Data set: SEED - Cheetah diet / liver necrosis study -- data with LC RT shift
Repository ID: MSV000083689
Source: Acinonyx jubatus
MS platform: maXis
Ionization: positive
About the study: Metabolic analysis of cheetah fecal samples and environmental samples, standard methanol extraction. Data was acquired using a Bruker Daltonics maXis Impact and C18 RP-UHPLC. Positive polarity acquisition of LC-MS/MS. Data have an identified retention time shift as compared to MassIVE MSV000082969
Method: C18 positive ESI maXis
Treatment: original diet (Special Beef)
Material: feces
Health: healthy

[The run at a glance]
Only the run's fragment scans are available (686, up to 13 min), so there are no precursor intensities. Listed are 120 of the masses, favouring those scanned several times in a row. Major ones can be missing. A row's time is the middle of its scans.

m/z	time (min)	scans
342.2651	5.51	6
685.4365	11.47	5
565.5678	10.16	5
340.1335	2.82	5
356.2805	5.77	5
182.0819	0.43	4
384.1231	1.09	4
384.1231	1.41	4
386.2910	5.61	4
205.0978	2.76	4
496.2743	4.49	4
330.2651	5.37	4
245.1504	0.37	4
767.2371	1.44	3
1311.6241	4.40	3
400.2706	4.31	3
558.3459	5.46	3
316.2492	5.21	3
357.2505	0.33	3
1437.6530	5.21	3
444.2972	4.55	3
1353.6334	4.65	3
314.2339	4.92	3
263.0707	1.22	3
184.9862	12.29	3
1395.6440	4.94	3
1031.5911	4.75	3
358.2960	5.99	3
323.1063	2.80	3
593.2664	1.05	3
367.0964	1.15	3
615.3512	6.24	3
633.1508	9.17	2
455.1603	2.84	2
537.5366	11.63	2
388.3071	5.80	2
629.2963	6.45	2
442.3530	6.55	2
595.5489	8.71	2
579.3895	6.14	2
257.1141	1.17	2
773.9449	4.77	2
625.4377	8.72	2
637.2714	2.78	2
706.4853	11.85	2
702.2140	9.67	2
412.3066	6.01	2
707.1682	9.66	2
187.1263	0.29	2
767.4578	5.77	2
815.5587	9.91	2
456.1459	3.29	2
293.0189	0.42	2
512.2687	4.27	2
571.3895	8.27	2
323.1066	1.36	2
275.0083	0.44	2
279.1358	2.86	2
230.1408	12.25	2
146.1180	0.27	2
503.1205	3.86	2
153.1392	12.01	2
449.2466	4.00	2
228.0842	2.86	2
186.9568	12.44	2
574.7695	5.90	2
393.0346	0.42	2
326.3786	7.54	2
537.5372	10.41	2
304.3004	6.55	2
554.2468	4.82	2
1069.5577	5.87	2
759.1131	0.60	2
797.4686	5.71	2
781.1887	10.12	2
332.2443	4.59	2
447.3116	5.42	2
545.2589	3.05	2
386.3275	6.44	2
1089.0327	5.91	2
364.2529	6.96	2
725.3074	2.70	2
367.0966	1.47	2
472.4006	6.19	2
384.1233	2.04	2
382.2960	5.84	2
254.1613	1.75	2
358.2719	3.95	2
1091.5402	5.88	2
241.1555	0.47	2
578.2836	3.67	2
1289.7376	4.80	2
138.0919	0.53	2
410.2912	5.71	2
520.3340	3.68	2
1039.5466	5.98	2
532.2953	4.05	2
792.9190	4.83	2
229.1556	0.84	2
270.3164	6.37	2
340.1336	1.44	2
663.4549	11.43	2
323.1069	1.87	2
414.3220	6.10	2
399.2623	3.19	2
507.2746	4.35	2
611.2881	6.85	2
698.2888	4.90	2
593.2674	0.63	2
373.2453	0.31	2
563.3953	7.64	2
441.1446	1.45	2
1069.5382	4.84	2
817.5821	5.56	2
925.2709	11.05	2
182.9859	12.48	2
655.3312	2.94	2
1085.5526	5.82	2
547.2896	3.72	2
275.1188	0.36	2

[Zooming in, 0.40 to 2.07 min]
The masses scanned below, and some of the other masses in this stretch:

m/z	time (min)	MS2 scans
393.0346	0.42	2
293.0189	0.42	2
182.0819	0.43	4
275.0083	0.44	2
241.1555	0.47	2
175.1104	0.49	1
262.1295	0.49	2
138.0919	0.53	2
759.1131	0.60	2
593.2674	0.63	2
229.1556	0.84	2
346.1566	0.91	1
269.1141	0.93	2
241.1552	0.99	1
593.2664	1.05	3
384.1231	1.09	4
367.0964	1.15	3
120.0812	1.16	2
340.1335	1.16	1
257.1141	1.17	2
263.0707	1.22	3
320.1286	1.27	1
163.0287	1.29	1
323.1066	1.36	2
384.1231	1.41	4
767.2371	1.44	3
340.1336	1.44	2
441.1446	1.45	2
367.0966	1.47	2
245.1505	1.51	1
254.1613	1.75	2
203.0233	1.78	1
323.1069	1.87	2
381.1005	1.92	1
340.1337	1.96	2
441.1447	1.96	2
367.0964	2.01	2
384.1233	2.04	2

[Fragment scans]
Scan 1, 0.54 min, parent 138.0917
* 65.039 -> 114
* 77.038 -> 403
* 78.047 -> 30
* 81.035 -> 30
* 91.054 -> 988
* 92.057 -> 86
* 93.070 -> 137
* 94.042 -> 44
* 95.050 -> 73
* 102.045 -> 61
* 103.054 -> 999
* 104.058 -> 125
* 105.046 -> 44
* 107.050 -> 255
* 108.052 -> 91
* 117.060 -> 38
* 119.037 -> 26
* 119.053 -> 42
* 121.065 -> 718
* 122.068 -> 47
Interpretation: Tentative: Tyramine (C8H11NO, [M+H]+), Oc1ccc(CCN)cc1, or a close isomer.
Peak formulas, by exact mass:
- 121.065: C8H9O+ loss of NH3
- 103.054: C8H7+ loss of H2O + NH3
- 95.050: C6H7O+ loss of C2H5N
- 93.070: C7H9+ loss of CH3NO
- 91.054: C7H7+ loss of CH5NO
- 77.038: C6H5+ loss of C2H7NO

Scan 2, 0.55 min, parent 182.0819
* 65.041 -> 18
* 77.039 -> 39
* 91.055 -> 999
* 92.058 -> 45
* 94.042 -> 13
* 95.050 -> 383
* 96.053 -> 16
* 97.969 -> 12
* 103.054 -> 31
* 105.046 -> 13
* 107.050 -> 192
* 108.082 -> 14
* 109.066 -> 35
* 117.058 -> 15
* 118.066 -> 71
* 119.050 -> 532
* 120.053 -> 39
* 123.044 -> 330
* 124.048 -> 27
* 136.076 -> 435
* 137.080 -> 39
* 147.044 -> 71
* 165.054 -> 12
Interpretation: Putatively Tyrosine (C9H11NO3, [M+H]+): NC(Cc1ccc(O)cc1)C(=O)O.
Peak formulas, by exact mass:
- 147.044: C9H7O2+ loss of H2O + NH3
- 136.076: C8H10NO+ tyrosine immonium
- 123.044: C7H7O2+ loss of C2H5NO
- 119.050: C8H7O+ loss of CH5NO2
- 118.066: C8H8N+ loss of CH2O2 + H2O
- 109.066: C7H9O+ loss of C2H3NO2
- 107.050: C7H7O+ hydroxybenzyl
- 103.054: C8H7+ loss of CH5NO3
- 95.050: C6H7O+ loss of C3H5NO2
- 91.055: C7H7+ benzyl/tropylium
- 77.039: C6H5+ phenyl

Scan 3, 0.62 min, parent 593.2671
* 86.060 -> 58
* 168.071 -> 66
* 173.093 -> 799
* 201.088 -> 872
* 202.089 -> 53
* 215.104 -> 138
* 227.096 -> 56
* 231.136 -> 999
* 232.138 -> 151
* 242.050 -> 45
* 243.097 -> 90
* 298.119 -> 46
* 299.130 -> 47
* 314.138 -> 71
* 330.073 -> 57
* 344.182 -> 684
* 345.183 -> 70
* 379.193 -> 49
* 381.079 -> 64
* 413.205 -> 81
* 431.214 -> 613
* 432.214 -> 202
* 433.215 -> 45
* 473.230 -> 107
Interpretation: Likely formula C24H40N4O13 ([M+H]+, ion C24H41N4O13+).
Structure candidates for C24H40N4O13 [M+H]+, most likely first:
- CC(C)C(NC(=O)C1CC(O)CN1C(=O)C1CC(O)CN1C(=O)C(N)COC1OC(CO)C(O)C(O)C1O)C(=O)O (in silico) 0.14
- something else 0.86
Peak formulas, by exact mass:
- 473.230: C20H33N4O9+
- 432.214: C22H30N3O6+
- 413.205: C18H29N4O7+
- 381.079: C12H17N2O12+
- 344.182: C15H26N3O6+
- 298.119: C16H16N3O3+
- 243.097: C10H15N2O5+
- 231.136: C10H19N2O4+
- 215.104: C9H15N2O4+
- 201.088: C8H13N2O4+
- 173.093: C7H13N2O3+
- 86.060: C4H8NO+

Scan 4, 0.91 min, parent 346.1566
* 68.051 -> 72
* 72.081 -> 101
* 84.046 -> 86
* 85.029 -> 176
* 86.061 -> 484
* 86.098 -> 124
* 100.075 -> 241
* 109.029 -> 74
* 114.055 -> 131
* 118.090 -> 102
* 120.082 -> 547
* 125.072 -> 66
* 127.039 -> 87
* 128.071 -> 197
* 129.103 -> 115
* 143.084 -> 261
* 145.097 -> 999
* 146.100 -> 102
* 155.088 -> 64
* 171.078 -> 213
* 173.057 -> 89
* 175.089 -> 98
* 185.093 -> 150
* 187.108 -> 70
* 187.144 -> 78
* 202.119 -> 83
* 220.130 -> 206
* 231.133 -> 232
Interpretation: Low-mass fragments fit 145.097 C6H13N2O2+, 120.082 C8H10N+, 86.098 C5H12N+, 86.061 C4H8NO+, 85.029 C4H5O2+, 84.046 C4H6NO+, 72.081 C4H10N+. Often a marker: 120.082 (phenylalanine immonium); isomers are possible. No formula scored well. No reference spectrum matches.

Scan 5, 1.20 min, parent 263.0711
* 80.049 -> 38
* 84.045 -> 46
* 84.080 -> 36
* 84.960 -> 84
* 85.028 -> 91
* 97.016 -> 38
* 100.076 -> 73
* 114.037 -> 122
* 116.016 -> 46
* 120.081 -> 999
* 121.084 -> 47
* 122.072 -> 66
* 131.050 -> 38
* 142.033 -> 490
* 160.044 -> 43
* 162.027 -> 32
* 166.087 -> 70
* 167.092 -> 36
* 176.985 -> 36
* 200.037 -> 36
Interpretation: Low-mass fragments fit 120.081 C8H10N+, 85.028 C4H5O2+. Often a marker: 120.081 (phenylalanine immonium); isomers are possible. Ranked ion formulas (unconfirmed): C9H15N2O5S+, score 0.16. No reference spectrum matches.

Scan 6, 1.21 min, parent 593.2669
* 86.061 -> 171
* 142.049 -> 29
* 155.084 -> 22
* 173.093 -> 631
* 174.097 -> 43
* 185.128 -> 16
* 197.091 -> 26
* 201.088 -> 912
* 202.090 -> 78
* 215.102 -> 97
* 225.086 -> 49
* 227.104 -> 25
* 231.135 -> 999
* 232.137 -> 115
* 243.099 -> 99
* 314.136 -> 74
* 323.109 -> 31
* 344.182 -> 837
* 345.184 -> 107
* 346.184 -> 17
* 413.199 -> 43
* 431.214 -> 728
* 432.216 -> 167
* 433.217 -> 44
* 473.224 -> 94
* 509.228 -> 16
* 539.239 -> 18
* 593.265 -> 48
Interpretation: Likely formula C24H40N4O13 ([M+H]+, ion C24H41N4O13+). Likely class: Carboxylic acids and derivatives.
Structure candidates for C24H40N4O13 [M+H]+, most likely first:
- CC(C)C(NC(=O)C1CC(O)CN1C(=O)C1CC(O)CN1C(=O)C(N)COC1OC(CO)C(O)C(O)C1O)C(=O)O (in silico) 0.14
- something else 0.86
Peak formulas, by exact mass:
- 593.265: C24H41N4O13+ (precursor)
- 344.182: C15H26N3O6+
- 314.136: C13H20N3O6+
- 243.099: C10H15N2O5+
- 231.135: C10H19N2O4+
- 215.102: C9H15N2O4+
- 201.088: C8H13N2O4+
- 173.093: C7H13N2O3+
- 86.061: C4H8NO+

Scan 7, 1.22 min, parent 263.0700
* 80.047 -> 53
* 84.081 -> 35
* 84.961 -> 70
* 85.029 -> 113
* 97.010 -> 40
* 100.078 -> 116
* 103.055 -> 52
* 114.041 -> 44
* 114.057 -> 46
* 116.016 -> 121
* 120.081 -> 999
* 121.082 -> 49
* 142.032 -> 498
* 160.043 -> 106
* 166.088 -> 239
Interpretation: Likely formula C9H14N2O5S ([M+H]+, ion C9H15N2O5S+). This scan alone may not settle the call.
Peak formulas, by exact mass:
- 166.088: C9H12NO2+ loss of H3NO3S
- 160.043: C6H10NO2S+
- 142.032: C6H8NOS+
- 120.081: C8H10N+
- 116.016: C4H6NOS+
- 103.055: C8H7+
- 97.010: C5H5S+
- 85.029: C4H5O2+

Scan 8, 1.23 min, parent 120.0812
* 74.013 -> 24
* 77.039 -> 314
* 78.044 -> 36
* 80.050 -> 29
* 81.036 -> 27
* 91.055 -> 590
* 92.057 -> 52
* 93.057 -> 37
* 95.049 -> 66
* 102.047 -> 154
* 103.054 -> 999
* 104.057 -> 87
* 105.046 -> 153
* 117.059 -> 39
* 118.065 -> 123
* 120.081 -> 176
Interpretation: The ion is C8H10N+.
Peak formulas, by exact mass:
- 120.081: C8H10N+ (precursor)
- 103.054: C8H7+ loss of NH3
- 102.047: C8H6+•
- 91.055: C7H7+ loss of CH3N
- 77.039: C6H5+ loss of C2H5N

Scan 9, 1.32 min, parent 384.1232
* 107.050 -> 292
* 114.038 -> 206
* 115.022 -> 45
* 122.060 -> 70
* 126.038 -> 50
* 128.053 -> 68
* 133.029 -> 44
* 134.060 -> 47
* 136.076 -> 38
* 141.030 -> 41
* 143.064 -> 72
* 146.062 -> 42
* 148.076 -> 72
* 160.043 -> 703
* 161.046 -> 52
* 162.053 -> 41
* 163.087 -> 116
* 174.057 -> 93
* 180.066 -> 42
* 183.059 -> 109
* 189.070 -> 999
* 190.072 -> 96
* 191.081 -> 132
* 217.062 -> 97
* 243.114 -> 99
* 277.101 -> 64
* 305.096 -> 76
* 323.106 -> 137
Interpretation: Tentatively amoxicilloic acid, CC1(C)SC(C(NC(=O)C(N)c2ccc(O)cc2)C(=O)O)NC1C(=O)O or a related isomer (C16H21N3O6S, [M+H]+).
Peak formulas, by exact mass:
- 323.106: C15H19N2O4S+ loss of CH3NO2
- 305.096: C15H17N2O3S+ loss of CH5NO3
- 277.101: C14H17N2O2S+
- 243.114: C14H15N2O2+
- 217.062: C11H9N2O3+
- 183.059: C8H11N2OS+
- 180.066: C9H10NO3+
- 174.057: C10H8NO2+
- 163.087: C9H11N2O+
- 162.053: C4H8N3O4+
- 160.043: C6H10NO2S+
- 148.076: C9H10NO+
- 146.062: C9H8NO+
- 143.064: C6H11N2S+
- 141.030: C5H5N2O3+
- 134.060: C8H8NO+
- 133.029: C8H5O2+
- 128.053: C6H10NS+
- 126.038: C6H8NS+
- 122.060: C7H8NO+
- 115.022: C5H7OS+
- 114.038: C5H8NS+
- 107.050: C7H7O+

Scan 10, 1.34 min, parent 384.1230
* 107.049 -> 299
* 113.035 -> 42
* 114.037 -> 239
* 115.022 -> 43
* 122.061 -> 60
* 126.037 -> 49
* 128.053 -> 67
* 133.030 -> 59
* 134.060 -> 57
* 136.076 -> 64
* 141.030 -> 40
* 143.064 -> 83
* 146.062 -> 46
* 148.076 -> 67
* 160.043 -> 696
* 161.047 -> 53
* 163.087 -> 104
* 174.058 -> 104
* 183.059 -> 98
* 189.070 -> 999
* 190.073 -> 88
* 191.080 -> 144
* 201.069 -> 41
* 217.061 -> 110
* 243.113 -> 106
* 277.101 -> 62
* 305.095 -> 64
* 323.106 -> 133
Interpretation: Tentatively amoxicilloic acid, CC1(C)SC(C(NC(=O)C(N)c2ccc(O)cc2)C(=O)O)NC1C(=O)O or a related isomer (C16H21N3O6S, [M+H]+).
Peak formulas, by exact mass:
- 323.106: C15H19N2O4S+ loss of CH3NO2
- 305.095: C15H17N2O3S+ loss of CH5NO3
- 277.101: C14H17N2O2S+
- 243.113: C14H15N2O2+
- 217.061: C11H9N2O3+
- 201.069: C8H13N2O2S+
- 183.059: C8H11N2OS+
- 163.087: C9H11N2O+
- 160.043: C6H10NO2S+
- 148.076: C9H10NO+
- 146.062: C9H8NO+
- 143.064: C6H11N2S+
- 141.030: C5H5N2O3+
- 136.076: C8H10NO+
- 134.060: C8H8NO+
- 133.030: C8H5O2+
- 128.053: C6H10NS+
- 126.037: C6H8NS+
- 122.061: C7H8NO+
- 115.022: C5H7OS+
- 114.037: C5H8NS+
- 113.035: C4H5N2O2+
- 107.049: C7H7O+

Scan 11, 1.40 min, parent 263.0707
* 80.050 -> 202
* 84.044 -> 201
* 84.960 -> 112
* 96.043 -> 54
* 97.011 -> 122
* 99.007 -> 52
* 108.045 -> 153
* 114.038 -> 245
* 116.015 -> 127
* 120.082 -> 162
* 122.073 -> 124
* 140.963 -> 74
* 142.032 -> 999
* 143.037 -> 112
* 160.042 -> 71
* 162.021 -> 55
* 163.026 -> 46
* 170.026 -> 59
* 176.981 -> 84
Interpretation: Likely formula C9H14N2O5S ([M+H]+, ion C9H15N2O5S+).
Peak formulas, by exact mass:
- 142.032: C6H8NOS+
- 122.073: C8H10O+•
- 120.082: C8H10N+
- 114.038: C5H8NS+
- 108.045: C6H6NO+
- 99.007: C4H3O3+
- 97.011: C5H5S+
- 84.044: C4H6NO+
- 80.050: C5H6N+

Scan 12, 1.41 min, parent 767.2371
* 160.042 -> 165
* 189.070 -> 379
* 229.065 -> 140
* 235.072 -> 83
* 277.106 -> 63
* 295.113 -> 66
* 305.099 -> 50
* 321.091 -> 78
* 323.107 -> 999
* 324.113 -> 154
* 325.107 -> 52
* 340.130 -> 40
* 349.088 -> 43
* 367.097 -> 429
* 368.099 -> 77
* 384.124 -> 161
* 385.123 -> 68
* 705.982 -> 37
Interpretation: Appears at about the same time as scan 9, and together they fit one molecule, C16H21N3O6S, as [M+H]+ there and [2M+H]+ here. That would make the ion C32H43N6O12S2+.
Peak formulas, by exact mass:
- 160.042: C6H10NO2S+

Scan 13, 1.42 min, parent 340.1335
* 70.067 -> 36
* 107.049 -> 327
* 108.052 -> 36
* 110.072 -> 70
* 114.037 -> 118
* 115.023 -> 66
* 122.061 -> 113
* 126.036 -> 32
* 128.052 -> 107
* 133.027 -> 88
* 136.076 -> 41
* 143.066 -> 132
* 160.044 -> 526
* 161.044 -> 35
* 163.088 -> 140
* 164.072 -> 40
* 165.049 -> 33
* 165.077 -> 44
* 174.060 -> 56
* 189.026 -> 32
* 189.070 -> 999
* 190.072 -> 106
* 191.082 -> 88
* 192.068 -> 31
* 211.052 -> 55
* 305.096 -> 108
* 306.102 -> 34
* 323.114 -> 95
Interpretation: [M+H]+ of C15H21N3O4S; best candidate, uncertain: CC1(C)SC(CNC(=O)C(N)c2ccc(O)cc2)NC1C(=O)O. Likely class: Carboxylic acids and derivatives.
Structure candidates for C15H21N3O4S [M+H]+, most likely first:
- CC1(C)SC(CNC(=O)C(N)c2ccc(O)cc2)NC1C(=O)O 0.61
- something else 0.39
Peak formulas, by exact mass:
- 305.096: C15H17N2O3S+ loss of H2O + NH3
- 211.052: C12H7N2O2+
- 191.082: C10H11N2O2+
- 189.070: C7H13N2O2S+
- 174.060: C7H12NO2S+
- 163.088: C9H11N2O+
- 160.044: C6H10NO2S+
- 143.066: C6H11N2S+
- 136.076: C8H10NO+
- 122.061: C7H8NO+
- 115.023: C5H7OS+
- 114.037: C5H8NS+
- 110.072: C5H8N3+
- 107.049: C7H7O+

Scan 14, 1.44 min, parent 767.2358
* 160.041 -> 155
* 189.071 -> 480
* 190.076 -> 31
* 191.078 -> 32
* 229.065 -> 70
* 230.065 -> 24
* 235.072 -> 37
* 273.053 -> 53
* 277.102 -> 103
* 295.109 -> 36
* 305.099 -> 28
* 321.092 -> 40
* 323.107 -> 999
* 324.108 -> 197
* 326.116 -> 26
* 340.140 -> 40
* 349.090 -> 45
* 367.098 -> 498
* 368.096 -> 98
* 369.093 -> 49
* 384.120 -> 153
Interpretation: Elutes with scan 9, and the two masses fit one molecule, C16H21N3O6S, as [M+H]+ there and [2M+H]+ here. That would make the ion C32H43N6O12S2+.

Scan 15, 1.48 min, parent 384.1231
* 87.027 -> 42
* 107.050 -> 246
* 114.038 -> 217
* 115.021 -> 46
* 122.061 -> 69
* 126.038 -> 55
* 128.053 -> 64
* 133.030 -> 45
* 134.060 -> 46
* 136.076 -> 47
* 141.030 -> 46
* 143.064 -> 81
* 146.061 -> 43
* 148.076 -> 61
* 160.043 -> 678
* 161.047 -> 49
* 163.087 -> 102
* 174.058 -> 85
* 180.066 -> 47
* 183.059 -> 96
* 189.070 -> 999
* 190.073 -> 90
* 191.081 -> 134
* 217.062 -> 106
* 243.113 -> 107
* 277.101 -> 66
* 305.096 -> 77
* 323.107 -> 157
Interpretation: Tentatively amoxicilloic acid, CC1(C)SC(C(NC(=O)C(N)c2ccc(O)cc2)C(=O)O)NC1C(=O)O or a related isomer (C16H21N3O6S, [M+H]+).
Peak formulas, by exact mass:
- 323.107: C15H19N2O4S+ loss of CH3NO2
- 305.096: C15H17N2O3S+ loss of CH5NO3
- 277.101: C14H17N2O2S+
- 243.113: C14H15N2O2+
- 217.062: C11H9N2O3+
- 183.059: C8H11N2OS+
- 180.066: C9H10NO3+
- 174.058: C7H12NO2S+
- 163.087: C9H11N2O+
- 160.043: C6H10NO2S+
- 148.076: C9H10NO+
- 146.061: C9H8NO+
- 143.064: C6H11N2S+
- 141.030: C5H5N2O3+
- 136.076: C8H10NO+
- 134.060: C8H8NO+
- 133.030: C8H5O2+
- 128.053: C6H10NS+
- 126.038: C6H8NS+
- 122.061: C7H8NO+
- 115.021: C5H7OS+
- 114.038: C5H8NS+
- 107.050: C7H7O+
- 87.027: C4H7S+

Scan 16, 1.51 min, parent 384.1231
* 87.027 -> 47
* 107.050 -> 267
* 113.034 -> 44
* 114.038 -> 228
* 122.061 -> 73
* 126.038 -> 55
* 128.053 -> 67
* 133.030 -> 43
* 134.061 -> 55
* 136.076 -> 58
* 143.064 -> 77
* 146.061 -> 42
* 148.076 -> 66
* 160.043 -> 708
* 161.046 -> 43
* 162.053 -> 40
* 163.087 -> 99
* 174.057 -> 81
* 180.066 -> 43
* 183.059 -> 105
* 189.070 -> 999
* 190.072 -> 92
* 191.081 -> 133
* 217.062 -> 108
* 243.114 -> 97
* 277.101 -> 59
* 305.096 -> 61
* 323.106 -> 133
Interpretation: Tentatively amoxicilloic acid, CC1(C)SC(C(NC(=O)C(N)c2ccc(O)cc2)C(=O)O)NC1C(=O)O or a related isomer (C16H21N3O6S, [M+H]+).
Peak formulas, by exact mass:
- 323.106: C15H19N2O4S+ loss of CH3NO2
- 305.096: C15H17N2O3S+ loss of CH5NO3
- 277.101: C14H17N2O2S+
- 243.114: C14H15N2O2+
- 217.062: C11H9N2O3+
- 191.081: C10H11N2O2+
- 183.059: C8H11N2OS+
- 180.066: C9H10NO3+
- 163.087: C9H11N2O+
- 160.043: C6H10NO2S+
- 148.076: C9H10NO+
- 146.061: C9H8NO+
- 143.064: C6H11N2S+
- 136.076: C8H10NO+
- 134.061: C8H8NO+
- 133.030: C8H5O2+
- 128.053: C6H10NS+
- 126.038: C6H8NS+
- 122.061: C7H8NO+
- 114.038: C5H8NS+
- 113.034: C4H5N2O2+
- 107.050: C7H7O+
- 87.027: C4H7S+

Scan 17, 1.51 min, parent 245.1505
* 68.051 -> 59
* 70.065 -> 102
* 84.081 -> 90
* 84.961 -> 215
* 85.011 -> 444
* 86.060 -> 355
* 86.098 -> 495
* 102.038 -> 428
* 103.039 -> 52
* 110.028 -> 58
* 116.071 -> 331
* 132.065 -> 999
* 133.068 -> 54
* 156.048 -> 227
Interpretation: Likely formula C11H20N2O4 ([M+H]+, ion C11H21N2O4+).
Structure candidates for C11H20N2O4 [M+H]+, most likely first:
- CC(C)CC(N)C(=O)N1CC(O)CC1C(=O)O 0.21
- isoleucyl-hydroxyproline, CCC(C)C(N)C(=O)N1CC(O)CC1C(=O)O 0.16
- something else 0.63
Peak formulas, by exact mass:
- 132.065: C5H10NO3+
- 116.071: C5H10NO2+
- 86.098: C5H12N+
- 86.060: C4H8NO+
- 84.081: C5H10N+
- 70.065: C4H8N+
- 68.051: C4H6N+

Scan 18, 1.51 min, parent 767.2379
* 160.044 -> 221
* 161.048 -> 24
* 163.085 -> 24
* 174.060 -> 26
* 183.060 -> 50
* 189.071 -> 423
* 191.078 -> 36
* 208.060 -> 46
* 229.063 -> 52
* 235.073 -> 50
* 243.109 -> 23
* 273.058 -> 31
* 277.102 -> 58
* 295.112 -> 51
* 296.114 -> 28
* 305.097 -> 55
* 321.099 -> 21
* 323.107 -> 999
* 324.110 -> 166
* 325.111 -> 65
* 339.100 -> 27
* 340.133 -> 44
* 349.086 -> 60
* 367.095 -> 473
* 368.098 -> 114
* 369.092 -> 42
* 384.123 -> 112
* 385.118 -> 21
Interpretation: Elutes with scan 9, and the two masses fit one molecule, C16H21N3O6S, as [M+H]+ there and [2M+H]+ here. So this ion is probably C32H43N6O12S2+.
Peak formulas, by exact mass:
- 183.060: C8H11N2OS+
- 160.044: C6H10NO2S+

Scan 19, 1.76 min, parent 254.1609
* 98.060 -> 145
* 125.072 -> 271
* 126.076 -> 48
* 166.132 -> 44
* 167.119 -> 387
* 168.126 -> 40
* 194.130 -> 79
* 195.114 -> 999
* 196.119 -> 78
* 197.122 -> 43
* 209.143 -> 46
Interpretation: Tentatively Verpacamide A, NC(N)=NCCCC1NC(=O)C2CCCN2C1=O or a related isomer (C11H19N5O2, [M+H]+).
Structure candidates for C11H19N5O2 [M+H]+, most likely first:
- Verpacamide A, NC(N)=NCCCC1NC(=O)C2CCCN2C1=O 0.39
- something else 0.61
Peak formulas, by exact mass:
- 195.114: C10H15N2O2+ loss of CH5N3
- 194.130: C10H16N3O+ loss of CH4N2O
- 168.126: C7H14N5+ loss of C4H6O2
- 167.119: C9H15N2O+ loss of C2H5N3O
- 125.072: C6H9N2O+
- 98.060: C5H8NO+

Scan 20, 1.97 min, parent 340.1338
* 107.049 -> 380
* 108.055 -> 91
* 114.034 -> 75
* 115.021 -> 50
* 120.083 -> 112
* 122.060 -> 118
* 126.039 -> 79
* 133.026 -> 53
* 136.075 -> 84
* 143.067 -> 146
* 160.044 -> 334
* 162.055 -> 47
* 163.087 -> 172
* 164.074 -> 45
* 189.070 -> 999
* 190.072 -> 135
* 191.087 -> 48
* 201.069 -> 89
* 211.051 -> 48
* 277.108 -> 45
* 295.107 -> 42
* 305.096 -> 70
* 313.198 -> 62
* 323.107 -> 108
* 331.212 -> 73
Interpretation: [M+H]+ of C15H21N3O4S; best candidate, uncertain: CC1(C)SC(CNC(=O)C(N)c2ccc(O)cc2)NC1C(=O)O.
Structure candidates for C15H21N3O4S [M+H]+, most likely first:
- CC1(C)SC(CNC(=O)C(N)c2ccc(O)cc2)NC1C(=O)O 0.61
- something else 0.39
Peak formulas, by exact mass:
- 323.107: C15H19N2O4S+ loss of NH3
- 305.096: C15H17N2O3S+ loss of H2O + NH3
- 211.051: C12H7N2O2+
- 201.069: C8H13N2O2S+
- 189.070: C7H13N2O2S+
- 164.074: C6H14NO2S+
- 163.087: C9H11N2O+
- 162.055: C9H8NO2+
- 160.044: C6H10NO2S+
- 122.060: C7H8NO+
- 115.021: C5H7OS+
- 107.049: C7H7O+

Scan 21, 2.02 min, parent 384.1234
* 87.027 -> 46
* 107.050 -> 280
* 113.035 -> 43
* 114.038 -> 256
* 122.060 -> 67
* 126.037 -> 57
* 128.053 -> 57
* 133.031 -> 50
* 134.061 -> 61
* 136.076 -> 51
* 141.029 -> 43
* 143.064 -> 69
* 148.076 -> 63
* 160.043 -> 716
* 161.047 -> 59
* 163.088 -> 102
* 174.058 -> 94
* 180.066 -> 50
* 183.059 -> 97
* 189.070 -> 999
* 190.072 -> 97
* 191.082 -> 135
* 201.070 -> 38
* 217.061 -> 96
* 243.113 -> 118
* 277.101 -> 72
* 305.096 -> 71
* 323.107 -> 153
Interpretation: Tentatively amoxicilloic acid, CC1(C)SC(C(NC(=O)C(N)c2ccc(O)cc2)C(=O)O)NC1C(=O)O or a related isomer (C16H21N3O6S, [M+H]+).
Peak formulas, by exact mass:
- 323.107: C15H19N2O4S+ loss of CH3NO2
- 305.096: C15H17N2O3S+ loss of CH5NO3
- 277.101: C14H17N2O2S+
- 243.113: C14H15N2O2+
- 217.061: C11H9N2O3+
- 191.082: C10H11N2O2+
- 183.059: C8H11N2OS+
- 180.066: C9H10NO3+
- 174.058: C7H12NO2S+
- 163.088: C9H11N2O+
- 160.043: C6H10NO2S+
- 148.076: C9H10NO+
- 143.064: C6H11N2S+
- 141.029: C5H5N2O3+
- 136.076: C8H10NO+
- 134.061: C8H8NO+
- 128.053: C6H10NS+
- 126.037: C6H8NS+
- 122.060: C7H8NO+
- 114.038: C5H8NS+
- 113.035: C4H5N2O2+
- 107.050: C7H7O+
- 87.027: C4H7S+

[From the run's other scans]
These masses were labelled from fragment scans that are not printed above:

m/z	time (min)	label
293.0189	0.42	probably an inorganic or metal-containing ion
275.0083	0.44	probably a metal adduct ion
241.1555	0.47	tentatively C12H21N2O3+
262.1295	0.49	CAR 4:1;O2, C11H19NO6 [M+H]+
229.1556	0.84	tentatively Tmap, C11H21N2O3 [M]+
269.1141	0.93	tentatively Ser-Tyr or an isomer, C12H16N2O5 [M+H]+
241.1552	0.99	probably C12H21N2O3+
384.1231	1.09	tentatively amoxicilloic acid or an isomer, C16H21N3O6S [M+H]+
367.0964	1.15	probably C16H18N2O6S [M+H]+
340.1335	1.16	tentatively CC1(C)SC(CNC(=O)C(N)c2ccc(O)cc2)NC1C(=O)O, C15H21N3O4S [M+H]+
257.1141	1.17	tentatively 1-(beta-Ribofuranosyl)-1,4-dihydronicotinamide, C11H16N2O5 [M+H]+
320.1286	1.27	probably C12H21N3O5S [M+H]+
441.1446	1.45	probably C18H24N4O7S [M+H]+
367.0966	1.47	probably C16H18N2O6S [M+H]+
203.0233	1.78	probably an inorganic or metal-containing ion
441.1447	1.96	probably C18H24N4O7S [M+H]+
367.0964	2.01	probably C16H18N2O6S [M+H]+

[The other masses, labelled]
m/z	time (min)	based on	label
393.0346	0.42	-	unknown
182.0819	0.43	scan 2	putatively Tyrosine, C9H11NO3 [M+H]+
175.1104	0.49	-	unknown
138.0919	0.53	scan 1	tentatively Tyramine or an isomer, C8H11NO [M+H]+
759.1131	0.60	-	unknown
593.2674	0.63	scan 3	probably C24H40N4O13 [M+H]+
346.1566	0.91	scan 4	unknown
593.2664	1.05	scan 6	probably C24H40N4O13 [M+H]+
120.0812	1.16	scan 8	C8H10N+
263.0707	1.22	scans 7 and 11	probably C9H14N2O5S [M+H]+
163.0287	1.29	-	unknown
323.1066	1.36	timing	probably [M+H-NH3]+ of the molecule that gives 340.1336 (tentatively CC1(C)SC(CNC(=O)C(N)c2ccc(O)cc2)NC1C(=O)O)
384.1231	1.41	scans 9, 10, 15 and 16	tentatively amoxicilloic acid or an isomer, C16H21N3O6S [M+H]+
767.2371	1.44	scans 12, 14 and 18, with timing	probably [2M+H]+ of the molecule that gives 384.1231 (tentatively amoxicilloic acid or an isomer)
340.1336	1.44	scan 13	tentatively CC1(C)SC(CNC(=O)C(N)c2ccc(O)cc2)NC1C(=O)O, C15H21N3O4S [M+H]+
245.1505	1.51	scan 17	probably C11H20N2O4 [M+H]+
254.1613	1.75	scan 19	tentatively Verpacamide A or an isomer, C11H19N5O2 [M+H]+
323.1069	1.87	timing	probably [M+H-NH3]+ of the molecule that gives 340.1337 (tentatively CC1(C)SC(CNC(=O)C(N)c2ccc(O)cc2)NC1C(=O)O)
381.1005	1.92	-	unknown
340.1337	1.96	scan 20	tentatively CC1(C)SC(CNC(=O)C(N)c2ccc(O)cc2)NC1C(=O)O, C15H21N3O4S [M+H]+
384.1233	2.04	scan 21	tentatively amoxicilloic acid or an isomer, C16H21N3O6S [M+H]+

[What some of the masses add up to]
- At 1.41 min, 2 masses probably come from one molecule, tentatively amoxicilloic acid or an isomer (C16H21N3O6S): 384.1231 [M+H]+ and 767.2371 [2M+H]+.
- At 1.44 min, 2 masses probably come from one molecule, tentatively CC1(C)SC(CNC(=O)C(N)c2ccc(O)cc2)NC1C(=O)O (C15H21N3O4S): 340.1336 [M+H]+ and 323.1066 [M+H-NH3]+.
- At 1.96 min, 2 masses probably come from one molecule, tentatively CC1(C)SC(CNC(=O)C(N)c2ccc(O)cc2)NC1C(=O)O (C15H21N3O4S): 340.1337 [M+H]+ and 323.1069 [M+H-NH3]+.